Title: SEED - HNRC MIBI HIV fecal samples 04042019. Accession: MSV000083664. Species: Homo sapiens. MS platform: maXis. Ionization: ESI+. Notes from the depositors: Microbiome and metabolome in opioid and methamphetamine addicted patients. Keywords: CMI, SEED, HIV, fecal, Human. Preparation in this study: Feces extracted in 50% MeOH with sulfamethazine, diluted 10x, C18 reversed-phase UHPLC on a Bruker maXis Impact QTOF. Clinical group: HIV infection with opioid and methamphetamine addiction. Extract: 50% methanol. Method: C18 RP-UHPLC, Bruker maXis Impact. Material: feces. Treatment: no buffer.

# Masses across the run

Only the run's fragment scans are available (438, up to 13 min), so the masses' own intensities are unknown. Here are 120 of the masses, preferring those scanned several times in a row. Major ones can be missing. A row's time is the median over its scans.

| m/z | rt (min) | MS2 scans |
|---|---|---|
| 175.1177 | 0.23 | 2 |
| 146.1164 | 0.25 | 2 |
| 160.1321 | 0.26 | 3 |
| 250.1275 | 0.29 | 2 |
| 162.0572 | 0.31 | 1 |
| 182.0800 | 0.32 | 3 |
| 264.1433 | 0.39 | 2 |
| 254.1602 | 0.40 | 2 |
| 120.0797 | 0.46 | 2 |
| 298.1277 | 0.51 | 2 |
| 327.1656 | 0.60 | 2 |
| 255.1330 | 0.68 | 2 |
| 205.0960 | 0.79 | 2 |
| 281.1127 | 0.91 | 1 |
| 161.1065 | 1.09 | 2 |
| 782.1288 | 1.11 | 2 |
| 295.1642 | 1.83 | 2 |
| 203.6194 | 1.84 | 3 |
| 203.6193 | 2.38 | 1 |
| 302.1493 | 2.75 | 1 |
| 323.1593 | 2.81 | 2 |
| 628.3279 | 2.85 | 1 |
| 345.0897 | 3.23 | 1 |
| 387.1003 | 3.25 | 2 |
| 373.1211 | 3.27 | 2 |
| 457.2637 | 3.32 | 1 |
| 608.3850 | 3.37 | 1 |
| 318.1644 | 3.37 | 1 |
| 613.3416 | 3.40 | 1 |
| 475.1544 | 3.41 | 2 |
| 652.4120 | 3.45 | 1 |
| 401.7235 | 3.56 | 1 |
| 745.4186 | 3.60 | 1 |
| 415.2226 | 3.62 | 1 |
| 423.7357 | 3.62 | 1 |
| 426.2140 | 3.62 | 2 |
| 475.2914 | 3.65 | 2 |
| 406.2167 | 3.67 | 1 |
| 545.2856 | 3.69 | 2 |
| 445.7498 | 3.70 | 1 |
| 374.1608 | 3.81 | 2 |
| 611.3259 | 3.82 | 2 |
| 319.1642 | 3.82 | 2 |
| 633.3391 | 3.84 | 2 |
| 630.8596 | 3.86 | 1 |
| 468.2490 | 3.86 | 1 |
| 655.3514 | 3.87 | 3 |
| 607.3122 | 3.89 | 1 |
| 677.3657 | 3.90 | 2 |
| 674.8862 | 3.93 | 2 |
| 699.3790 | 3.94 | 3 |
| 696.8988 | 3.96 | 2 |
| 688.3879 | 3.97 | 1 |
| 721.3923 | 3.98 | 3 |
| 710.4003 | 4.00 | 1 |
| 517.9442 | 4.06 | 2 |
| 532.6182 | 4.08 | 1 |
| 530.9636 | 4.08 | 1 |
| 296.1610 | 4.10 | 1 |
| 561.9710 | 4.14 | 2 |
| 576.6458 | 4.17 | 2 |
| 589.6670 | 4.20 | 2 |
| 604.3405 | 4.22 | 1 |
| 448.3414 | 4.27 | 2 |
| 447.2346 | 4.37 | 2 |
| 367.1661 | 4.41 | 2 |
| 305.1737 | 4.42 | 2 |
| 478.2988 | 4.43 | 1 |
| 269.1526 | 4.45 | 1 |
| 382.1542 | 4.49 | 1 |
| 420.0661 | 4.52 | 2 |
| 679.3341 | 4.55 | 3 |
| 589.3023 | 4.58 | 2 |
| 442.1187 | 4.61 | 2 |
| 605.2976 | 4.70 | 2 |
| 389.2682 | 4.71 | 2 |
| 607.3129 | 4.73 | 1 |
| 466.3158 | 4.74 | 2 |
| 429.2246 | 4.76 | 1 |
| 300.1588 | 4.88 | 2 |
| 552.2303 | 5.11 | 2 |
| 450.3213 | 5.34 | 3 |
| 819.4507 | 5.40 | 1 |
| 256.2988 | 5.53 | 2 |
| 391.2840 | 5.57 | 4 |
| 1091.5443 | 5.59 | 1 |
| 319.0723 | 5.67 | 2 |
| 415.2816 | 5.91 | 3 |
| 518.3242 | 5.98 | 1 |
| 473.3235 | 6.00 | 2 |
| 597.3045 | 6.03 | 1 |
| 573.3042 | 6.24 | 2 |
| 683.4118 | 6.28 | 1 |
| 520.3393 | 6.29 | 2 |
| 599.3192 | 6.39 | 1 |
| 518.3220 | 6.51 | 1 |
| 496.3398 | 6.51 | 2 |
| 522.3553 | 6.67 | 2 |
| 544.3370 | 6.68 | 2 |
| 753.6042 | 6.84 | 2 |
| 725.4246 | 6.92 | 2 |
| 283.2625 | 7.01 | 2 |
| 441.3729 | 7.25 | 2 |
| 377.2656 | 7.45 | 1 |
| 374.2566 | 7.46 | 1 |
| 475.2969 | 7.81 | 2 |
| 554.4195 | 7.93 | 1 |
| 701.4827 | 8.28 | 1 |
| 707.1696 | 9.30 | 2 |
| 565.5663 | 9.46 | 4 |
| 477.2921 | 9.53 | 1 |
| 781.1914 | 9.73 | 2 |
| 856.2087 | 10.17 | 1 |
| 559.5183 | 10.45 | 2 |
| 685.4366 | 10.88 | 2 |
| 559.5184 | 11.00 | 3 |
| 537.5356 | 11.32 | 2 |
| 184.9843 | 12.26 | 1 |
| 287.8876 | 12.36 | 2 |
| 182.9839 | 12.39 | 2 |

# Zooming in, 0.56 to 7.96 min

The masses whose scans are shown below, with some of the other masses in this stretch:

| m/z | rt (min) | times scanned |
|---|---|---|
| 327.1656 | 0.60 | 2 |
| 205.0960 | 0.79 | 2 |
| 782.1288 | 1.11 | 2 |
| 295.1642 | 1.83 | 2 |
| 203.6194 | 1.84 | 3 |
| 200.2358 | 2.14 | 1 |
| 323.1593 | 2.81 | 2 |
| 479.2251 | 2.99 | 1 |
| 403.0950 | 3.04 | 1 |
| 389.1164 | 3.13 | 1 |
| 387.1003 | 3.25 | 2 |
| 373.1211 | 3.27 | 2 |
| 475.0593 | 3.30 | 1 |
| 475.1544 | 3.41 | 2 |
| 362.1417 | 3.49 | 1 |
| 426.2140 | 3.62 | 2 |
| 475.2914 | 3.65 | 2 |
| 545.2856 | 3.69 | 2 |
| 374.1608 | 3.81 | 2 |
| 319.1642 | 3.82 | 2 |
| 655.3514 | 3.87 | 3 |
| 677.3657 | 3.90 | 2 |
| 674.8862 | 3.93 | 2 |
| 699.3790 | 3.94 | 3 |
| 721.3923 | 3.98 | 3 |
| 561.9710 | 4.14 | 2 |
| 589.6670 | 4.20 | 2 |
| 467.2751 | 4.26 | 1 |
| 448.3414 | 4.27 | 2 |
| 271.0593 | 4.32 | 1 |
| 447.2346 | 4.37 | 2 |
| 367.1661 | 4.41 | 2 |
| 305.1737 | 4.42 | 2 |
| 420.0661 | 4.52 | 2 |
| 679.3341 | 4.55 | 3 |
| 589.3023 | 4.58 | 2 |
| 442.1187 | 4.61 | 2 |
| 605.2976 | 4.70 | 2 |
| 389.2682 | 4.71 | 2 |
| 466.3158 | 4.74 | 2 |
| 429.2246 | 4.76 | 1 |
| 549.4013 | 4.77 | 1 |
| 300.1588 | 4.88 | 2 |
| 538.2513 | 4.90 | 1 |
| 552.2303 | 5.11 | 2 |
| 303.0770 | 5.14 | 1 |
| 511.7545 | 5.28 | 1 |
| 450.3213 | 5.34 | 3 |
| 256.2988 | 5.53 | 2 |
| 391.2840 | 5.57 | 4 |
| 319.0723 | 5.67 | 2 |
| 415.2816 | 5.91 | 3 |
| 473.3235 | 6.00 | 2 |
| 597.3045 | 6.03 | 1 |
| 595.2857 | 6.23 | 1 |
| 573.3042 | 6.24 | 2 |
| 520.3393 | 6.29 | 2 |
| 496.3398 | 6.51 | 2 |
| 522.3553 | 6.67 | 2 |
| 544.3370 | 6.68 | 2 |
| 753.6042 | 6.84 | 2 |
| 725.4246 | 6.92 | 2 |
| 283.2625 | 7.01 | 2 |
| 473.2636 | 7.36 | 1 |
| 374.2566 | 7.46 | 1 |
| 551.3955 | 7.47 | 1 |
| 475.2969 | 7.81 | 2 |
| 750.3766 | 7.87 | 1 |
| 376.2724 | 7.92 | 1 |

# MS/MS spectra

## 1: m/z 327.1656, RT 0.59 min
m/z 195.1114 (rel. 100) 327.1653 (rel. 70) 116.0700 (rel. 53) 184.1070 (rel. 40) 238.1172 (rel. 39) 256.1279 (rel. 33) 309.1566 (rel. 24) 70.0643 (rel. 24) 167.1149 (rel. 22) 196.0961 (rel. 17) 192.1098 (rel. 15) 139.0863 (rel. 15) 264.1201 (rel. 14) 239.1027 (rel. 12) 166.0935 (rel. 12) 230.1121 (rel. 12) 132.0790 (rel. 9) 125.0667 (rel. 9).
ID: Likely formula C14H22N4O5 ([M+H]+, ion C14H23N4O5+).
Peak formulas, by exact mass:
  m/z 327.1653 C14H23N4O5+ (precursor)
  m/z 256.1279 C11H18N3O4+ (C3H5NO lost)
  m/z 239.1027 C14H13N3O+•
  m/z 238.1172 C11H16N3O3+ (C3H7NO2 lost)
  m/z 230.1121 C9H16N3O4+ (C5H7NO lost)
  m/z 196.0961 C10H14NO3+ (C4H9N3O2 lost)
  m/z 195.1114 C10H15N2O2+ (C4H8N2O3 lost)
  m/z 184.1070 C8H14N3O2+ (C6H9NO3 lost)
  m/z 139.0863 C7H11N2O+ (C7H12N2O4 lost)
  m/z 132.0790 C9H10N+ (C5H13N3O5 lost)
  m/z 116.0700 C5H10NO2+
  m/z 70.0643 C4H8N+
Ranked candidates for C14H22N4O5 [M+H]+:
  Pro-Asn-Pro, NC(=O)CC(NC(=O)C1CCCN1)C(=O)N1CCCC1C(=O)O, p=5%
  Asn-Pro-Pro, NC(=O)CC(N)C(=O)N1CCCC1C(=O)N1CCCC1C(=O)O, p=5%
  other, p=90%

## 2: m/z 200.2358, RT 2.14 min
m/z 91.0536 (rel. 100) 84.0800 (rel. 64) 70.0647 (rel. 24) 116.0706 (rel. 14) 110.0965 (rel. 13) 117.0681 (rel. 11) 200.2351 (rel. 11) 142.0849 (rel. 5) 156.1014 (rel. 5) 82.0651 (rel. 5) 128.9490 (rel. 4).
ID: Tentative formulas, best first: C13H30N+ 0.44.

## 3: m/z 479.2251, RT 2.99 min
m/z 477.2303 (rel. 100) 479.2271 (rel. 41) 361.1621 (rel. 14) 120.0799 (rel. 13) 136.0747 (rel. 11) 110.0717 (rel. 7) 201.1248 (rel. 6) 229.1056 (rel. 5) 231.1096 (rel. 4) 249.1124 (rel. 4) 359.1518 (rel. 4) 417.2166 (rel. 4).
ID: Best ion formula, uncertain: C21H36KN4O6+. This ion alone may not settle the call. Some main peaks are unassigned, so the spectrum may be mixed.

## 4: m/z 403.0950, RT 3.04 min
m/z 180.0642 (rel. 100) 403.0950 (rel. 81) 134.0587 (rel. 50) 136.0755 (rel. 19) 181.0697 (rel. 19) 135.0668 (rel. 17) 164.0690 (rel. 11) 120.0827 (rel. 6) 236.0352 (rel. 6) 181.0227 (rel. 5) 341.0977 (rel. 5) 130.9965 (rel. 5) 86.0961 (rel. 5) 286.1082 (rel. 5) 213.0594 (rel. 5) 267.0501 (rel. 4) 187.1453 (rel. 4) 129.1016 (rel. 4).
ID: Tentative formulas, best first: C19H19N2O6S+ 0.57. If right, neutral C19H18N2O6S, [M+H]+. Under C19H19N2O6S+: fragment formulas: 341.0977 C19H17O6+, 236.0352 C11H10NO3S+, 181.0227 C7H5N2O4+, 180.0642 C9H10NO3+, 164.0690 C9H10NO2+, 136.0755 C8H10NO+, 134.0587 C8H8NO+, 130.9965 C4H3O5+, 86.0961 C5H12N+.

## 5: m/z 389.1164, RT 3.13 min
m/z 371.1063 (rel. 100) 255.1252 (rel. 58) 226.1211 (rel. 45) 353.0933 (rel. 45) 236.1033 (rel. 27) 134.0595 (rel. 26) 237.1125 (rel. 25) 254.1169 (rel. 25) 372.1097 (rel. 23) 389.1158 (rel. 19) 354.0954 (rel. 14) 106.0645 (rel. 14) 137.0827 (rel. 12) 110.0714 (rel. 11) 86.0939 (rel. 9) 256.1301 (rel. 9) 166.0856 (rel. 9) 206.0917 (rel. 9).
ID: Neutral losses: 2 H2O to 353.0933. Low-mass fragments fit 106.0645 C7H8N+.

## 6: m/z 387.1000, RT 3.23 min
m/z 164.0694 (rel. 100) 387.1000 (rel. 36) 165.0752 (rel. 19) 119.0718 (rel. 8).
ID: Tentatively O=C(O)Cc1ccc(CCOc2ccc(CC3SC(=O)NC3=O)cc2)nc1 (C19H18N2O5S, [M+H]+). Class: Phenol ethers.
Peak formulas, by exact mass:
  m/z 387.1000 C19H19N2O5S+ (precursor)
  m/z 164.0694 C9H10NO2+
Ranked candidates for C19H18N2O5S [M+H]+:
  O=C(O)Cc1ccc(CCOc2ccc(CC3SC(=O)NC3=O)cc2)nc1, p=65%
  other, p=35%

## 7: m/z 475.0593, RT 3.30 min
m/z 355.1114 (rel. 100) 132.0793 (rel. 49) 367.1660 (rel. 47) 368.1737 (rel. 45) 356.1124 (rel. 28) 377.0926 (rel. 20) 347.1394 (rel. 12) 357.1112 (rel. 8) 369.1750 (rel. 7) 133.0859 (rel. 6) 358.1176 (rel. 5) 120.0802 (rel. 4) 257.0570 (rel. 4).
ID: Low-mass fragments fit 133.0859 C6H13O3+, 132.0793 C9H10N+.

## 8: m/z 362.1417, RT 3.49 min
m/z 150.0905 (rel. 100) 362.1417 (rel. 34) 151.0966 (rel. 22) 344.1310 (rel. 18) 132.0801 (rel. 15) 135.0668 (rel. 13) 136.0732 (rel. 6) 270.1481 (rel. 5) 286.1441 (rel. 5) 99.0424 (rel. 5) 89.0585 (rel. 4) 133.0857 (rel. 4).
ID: Tentative formulas, best first: C13H25NNaO9+ 0.61; C19H24NO4S+ 0.37. If right, neutral C13H25NO9, [M+Na]+. Under C13H25NNaO9+: assigned product ions: 344.1310 C13H23NNaO8+, 150.0905 C9H12NO+, 132.0801 C9H10N+, 99.0424 C5H7O2+, 89.0585 C4H9O2+.

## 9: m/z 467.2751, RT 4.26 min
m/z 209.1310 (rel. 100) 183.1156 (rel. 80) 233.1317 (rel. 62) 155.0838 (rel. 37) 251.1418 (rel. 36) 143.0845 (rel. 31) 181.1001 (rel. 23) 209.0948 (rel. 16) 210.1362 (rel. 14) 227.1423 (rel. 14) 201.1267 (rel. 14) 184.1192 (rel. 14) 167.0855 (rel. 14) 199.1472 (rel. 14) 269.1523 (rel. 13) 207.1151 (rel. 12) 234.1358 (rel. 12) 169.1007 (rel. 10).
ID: Low-mass fragments fit 169.1007 C13H13+, 155.0838 C12H11+, 143.0845 C11H11+.

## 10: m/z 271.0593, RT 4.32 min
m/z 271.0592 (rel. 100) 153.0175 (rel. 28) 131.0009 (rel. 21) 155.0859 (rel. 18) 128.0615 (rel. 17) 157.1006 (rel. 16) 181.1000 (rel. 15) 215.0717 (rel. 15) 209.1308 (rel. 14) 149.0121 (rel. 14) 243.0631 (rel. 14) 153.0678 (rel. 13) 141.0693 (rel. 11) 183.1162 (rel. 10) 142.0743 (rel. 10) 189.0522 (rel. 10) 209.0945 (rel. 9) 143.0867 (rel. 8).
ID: The ion is C15H11O5+.

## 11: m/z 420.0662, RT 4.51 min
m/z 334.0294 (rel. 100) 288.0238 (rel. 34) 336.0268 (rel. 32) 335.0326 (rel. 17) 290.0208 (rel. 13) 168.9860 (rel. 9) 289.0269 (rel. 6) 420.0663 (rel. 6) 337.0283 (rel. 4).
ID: Tentative formulas, best first: C15H16F2N3O7S+ 0.13. Neutral losses: C5H8O4 to 288.0238.

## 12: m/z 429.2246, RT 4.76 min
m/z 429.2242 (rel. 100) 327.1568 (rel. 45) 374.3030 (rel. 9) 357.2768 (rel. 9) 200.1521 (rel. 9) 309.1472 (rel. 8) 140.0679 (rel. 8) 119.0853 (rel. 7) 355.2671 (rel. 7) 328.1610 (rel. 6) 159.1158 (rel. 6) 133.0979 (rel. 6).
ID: Best ion formula, uncertain: C23H34NaO6+.
Peak formulas, by exact mass:
  m/z 429.2242 C23H34NaO6+ (precursor)
  m/z 327.1568 C20H23O4+
  m/z 309.1472 C20H21O3+
  m/z 159.1158 C12H15+
  m/z 119.0853 C9H11+

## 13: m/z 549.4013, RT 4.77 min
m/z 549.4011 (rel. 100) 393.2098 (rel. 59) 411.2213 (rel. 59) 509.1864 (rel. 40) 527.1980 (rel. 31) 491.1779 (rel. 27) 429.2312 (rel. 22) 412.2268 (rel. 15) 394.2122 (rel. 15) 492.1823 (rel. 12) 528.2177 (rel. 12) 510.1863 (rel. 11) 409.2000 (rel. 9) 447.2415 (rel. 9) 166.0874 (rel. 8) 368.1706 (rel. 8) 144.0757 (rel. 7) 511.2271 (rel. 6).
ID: Best ion formula, uncertain: C30H53N4O5+. A better scan would help confirm this. Some main peaks are unassigned, so the spectrum may be mixed.

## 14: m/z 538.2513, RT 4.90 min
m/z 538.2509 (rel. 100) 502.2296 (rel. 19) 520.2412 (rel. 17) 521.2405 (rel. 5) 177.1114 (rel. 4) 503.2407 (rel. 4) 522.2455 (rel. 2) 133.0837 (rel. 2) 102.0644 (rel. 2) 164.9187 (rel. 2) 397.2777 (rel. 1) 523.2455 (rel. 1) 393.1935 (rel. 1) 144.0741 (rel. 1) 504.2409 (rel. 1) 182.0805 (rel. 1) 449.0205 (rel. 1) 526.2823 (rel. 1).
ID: Tentative formulas, best first: C29H36N3O7+ 0.09. Neutral losses: 2 H2O to 502.2296. Low-mass fragments fit 102.0644 C3H8N3O+.

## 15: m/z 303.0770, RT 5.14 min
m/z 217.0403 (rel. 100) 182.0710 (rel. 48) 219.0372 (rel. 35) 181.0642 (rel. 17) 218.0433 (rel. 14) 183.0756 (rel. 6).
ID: Best ion formula, uncertain: C17H16ClO3+.
Peak formulas, by exact mass:
  m/z 217.0403 C13H10ClO+ (C4H6O2 lost)
  m/z 182.0710 C13H10O+•
  m/z 181.0642 C13H9O+ (C4H7ClO2 lost)

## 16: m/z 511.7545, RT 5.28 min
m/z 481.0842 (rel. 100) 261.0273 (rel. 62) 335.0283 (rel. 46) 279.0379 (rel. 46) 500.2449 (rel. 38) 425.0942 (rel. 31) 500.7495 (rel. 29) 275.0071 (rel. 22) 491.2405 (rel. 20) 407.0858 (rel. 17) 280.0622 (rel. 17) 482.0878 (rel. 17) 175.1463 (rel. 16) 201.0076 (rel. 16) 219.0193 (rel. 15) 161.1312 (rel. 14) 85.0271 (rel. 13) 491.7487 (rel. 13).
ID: Low-mass fragments fit 161.1312 C12H17+, 85.0271 C4H5O2+.

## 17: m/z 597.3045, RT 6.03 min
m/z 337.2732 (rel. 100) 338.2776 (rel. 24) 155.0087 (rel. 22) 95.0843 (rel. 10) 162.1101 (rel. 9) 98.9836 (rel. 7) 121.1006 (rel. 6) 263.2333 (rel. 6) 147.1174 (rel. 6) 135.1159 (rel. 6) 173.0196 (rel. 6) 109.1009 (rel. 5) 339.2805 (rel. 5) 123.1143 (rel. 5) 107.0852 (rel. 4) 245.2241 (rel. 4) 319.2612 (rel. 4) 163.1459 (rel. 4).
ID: Tentatively the lipid LPI 18:2 (C27H49O12P, [M+H]+).
Peak formulas, by exact mass:
  m/z 337.2732 C21H37O3+
  m/z 319.2612 C21H35O2+
  m/z 263.2333 C18H31O+
  m/z 245.2241 C18H29+
  m/z 173.0196 C3H10O6P+
  m/z 163.1459 C12H19+
  m/z 155.0087 C3H8O5P+
  m/z 135.1159 C10H15+
  m/z 121.1006 C9H13+
  m/z 109.1009 C8H13+
  m/z 107.0852 C8H11+
  m/z 98.9836 H4O4P+
  m/z 95.0843 C7H11+

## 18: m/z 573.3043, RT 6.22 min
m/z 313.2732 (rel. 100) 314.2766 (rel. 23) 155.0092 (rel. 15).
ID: Likely the lipid LPI 16:0 (C25H49O12P, [M+H]+).
Peak formulas, by exact mass:
  m/z 313.2732 C19H37O3+
  m/z 155.0092 C3H8O5P+

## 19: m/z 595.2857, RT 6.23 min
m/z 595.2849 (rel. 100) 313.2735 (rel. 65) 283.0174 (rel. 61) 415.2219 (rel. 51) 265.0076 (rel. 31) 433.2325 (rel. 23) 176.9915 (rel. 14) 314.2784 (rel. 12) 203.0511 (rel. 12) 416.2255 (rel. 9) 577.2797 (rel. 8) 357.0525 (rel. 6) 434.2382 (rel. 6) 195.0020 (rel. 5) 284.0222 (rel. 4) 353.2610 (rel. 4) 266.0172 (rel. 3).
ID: Appears at about the same time as scan 18, and together they fit one molecule, C25H49O12P, as [M+H]+ there and [M+Na]+ here. Likely the lipid LPI 16:0 (C25H49O12P, [M+Na]+).
Peak formulas, by exact mass:
  m/z 595.2849 C25H49NaO12P+ (precursor)
  m/z 433.2325 C21H38O7P+
  m/z 357.0525 C9H19NaO11P+
  m/z 313.2735 C19H37O3+
  m/z 203.0511 C6H12NaO6+
  m/z 195.0020 C3H9NaO6P+
  m/z 176.9915 C3H7NaO5P+

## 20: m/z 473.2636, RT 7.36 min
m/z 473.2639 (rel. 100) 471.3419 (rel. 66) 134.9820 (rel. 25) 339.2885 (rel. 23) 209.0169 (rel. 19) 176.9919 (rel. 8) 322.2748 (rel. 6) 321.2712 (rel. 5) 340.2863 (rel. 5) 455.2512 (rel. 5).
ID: Best ion formula, uncertain: C22H43NaO7P+.

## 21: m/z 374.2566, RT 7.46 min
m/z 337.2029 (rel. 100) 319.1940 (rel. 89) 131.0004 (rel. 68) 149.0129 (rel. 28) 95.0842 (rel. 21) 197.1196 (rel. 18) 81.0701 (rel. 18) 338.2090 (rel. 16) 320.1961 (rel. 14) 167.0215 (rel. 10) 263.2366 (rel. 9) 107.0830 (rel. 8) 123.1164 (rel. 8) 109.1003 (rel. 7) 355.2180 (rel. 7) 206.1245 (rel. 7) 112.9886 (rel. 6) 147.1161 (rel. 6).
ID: Low-mass fragments fit 147.1161 C11H15+, 123.1164 C9H15+, 109.1003 C8H13+, 95.0842 C7H11+, 81.0701 C6H9+.

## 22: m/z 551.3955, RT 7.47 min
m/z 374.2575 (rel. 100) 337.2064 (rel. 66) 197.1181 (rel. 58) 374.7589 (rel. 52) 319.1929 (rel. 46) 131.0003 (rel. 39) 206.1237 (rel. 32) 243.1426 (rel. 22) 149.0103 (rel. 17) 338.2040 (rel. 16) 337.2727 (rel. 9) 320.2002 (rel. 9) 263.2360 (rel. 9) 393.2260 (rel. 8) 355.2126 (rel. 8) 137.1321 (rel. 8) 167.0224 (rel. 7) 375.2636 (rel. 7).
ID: Low-mass fragments fit 137.1321 C10H17+.

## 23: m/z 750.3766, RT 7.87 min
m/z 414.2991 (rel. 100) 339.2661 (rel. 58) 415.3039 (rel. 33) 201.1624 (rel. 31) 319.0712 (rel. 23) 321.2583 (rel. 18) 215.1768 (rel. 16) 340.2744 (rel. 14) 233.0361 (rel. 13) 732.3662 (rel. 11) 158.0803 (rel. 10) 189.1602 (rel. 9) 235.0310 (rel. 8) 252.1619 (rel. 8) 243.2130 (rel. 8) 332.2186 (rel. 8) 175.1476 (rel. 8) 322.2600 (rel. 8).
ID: Unknown.

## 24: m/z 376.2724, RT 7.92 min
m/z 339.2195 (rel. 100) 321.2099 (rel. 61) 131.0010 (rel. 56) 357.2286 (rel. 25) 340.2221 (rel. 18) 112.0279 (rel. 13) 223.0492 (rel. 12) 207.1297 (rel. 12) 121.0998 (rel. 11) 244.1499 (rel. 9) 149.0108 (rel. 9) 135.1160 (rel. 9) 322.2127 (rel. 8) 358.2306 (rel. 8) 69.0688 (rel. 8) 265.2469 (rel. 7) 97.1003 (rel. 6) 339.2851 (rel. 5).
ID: Low-mass fragments fit 135.1160 C10H15+, 121.0998 C9H13+, 97.1003 C7H13+, 69.0688 C5H9+.

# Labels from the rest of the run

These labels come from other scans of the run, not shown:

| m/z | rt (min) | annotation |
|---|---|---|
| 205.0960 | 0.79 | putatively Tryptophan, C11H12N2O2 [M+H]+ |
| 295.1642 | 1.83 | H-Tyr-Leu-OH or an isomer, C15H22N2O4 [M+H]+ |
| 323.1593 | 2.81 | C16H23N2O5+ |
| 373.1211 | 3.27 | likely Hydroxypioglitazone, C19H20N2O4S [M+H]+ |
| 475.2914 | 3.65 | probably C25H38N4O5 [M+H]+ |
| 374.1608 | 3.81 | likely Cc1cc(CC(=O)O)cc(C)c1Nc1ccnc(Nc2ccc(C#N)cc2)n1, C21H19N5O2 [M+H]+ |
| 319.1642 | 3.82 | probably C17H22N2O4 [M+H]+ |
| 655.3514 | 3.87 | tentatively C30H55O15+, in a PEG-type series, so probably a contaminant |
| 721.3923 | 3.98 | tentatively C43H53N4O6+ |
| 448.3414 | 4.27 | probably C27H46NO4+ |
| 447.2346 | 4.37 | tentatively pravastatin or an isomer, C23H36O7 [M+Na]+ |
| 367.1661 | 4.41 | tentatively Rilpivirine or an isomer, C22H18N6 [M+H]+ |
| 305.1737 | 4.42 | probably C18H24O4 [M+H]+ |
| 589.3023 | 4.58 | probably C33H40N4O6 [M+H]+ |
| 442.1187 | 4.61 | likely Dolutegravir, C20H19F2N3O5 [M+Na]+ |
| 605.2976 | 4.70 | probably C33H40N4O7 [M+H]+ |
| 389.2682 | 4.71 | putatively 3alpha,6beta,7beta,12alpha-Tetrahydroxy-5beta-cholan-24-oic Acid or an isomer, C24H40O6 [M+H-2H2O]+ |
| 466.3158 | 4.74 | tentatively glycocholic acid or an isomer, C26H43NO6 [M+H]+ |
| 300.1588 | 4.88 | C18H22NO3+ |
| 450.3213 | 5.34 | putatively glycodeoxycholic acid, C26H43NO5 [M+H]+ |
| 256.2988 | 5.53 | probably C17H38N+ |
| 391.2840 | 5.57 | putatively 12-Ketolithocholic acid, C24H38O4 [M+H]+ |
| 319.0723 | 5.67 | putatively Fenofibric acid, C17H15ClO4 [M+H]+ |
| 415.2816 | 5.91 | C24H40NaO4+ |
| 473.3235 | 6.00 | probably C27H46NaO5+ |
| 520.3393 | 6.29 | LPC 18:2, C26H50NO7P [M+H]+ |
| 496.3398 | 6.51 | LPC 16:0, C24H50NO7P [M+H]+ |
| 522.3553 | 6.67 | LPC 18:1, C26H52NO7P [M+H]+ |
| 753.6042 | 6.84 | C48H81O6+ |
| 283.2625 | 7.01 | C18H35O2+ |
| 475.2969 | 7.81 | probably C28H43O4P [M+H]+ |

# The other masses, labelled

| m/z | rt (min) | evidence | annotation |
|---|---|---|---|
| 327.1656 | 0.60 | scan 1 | probably C14H22N4O5 [M+H]+ |
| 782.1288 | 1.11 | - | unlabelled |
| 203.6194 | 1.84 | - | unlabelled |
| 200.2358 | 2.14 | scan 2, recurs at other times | unlabelled (perhaps background, or a peak's tail) |
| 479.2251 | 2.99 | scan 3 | tentatively C21H36KN4O6+ (the spectrum may be mixed) |
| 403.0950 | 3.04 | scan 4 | unlabelled |
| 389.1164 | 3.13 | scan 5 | unlabelled |
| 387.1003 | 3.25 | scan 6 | tentatively O=C(O)Cc1ccc(CCOc2ccc(CC3SC(=O)NC3=O)cc2)nc1, C19H18N2O5S [M+H]+ |
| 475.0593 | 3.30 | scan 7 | unlabelled |
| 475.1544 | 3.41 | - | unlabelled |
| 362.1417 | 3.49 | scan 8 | unlabelled |
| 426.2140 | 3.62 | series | probably an ethoxylated polymer, one of a series 44.026 Da apart in neutral mass |
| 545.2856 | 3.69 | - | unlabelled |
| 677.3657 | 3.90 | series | probably an ethoxylated polymer, one of a series 44.026 Da apart in neutral mass |
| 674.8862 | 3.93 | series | probably an ethoxylated polymer, one of a series 44.026 Da apart in neutral mass |
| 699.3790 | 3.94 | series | probably an ethoxylated polymer, one of a series 44.026 Da apart in neutral mass |
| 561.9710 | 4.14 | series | probably an ethoxylated polymer, one of a series 44.026 Da apart in neutral mass |
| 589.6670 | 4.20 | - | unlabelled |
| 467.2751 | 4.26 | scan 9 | unlabelled |
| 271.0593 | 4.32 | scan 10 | probably C15H11O5+ |
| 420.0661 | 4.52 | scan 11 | unlabelled |
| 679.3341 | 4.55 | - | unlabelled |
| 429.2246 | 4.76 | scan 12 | tentatively C23H34NaO6+ |
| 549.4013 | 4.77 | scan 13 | tentatively C30H53N4O5+ (the spectrum may be mixed) |
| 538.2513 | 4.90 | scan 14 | unlabelled |
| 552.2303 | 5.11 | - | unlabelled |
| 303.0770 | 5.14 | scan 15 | tentatively C17H16ClO3+ |
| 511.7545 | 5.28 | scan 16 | unlabelled |
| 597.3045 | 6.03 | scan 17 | tentatively LPI 18:2, C27H49O12P [M+H]+ |
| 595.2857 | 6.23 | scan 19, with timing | probably [M+Na]+ of the molecule that gives 573.3042 (likely LPI 16:0) |
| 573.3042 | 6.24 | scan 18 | likely LPI 16:0, C25H49O12P [M+H]+ |
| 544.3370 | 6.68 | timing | probably [M+Na]+ of the molecule that gives 522.3553 (LPC 18:1) |
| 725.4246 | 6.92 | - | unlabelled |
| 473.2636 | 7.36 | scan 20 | tentatively C22H43NaO7P+ |
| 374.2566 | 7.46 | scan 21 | unlabelled |
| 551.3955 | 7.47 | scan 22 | unlabelled |
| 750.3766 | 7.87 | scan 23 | unlabelled |
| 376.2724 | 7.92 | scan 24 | unlabelled |

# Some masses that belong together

- At 6.24 min, 2 masses probably come from one molecule, likely LPI 16:0 (C25H49O12P): 573.3042 [M+H]+ and 595.2857 [M+Na]+.
- At 6.67 min, 2 masses probably come from one molecule, LPC 18:1 (C26H52NO7P): 522.3553 [M+H]+ and 544.3370 [M+Na]+.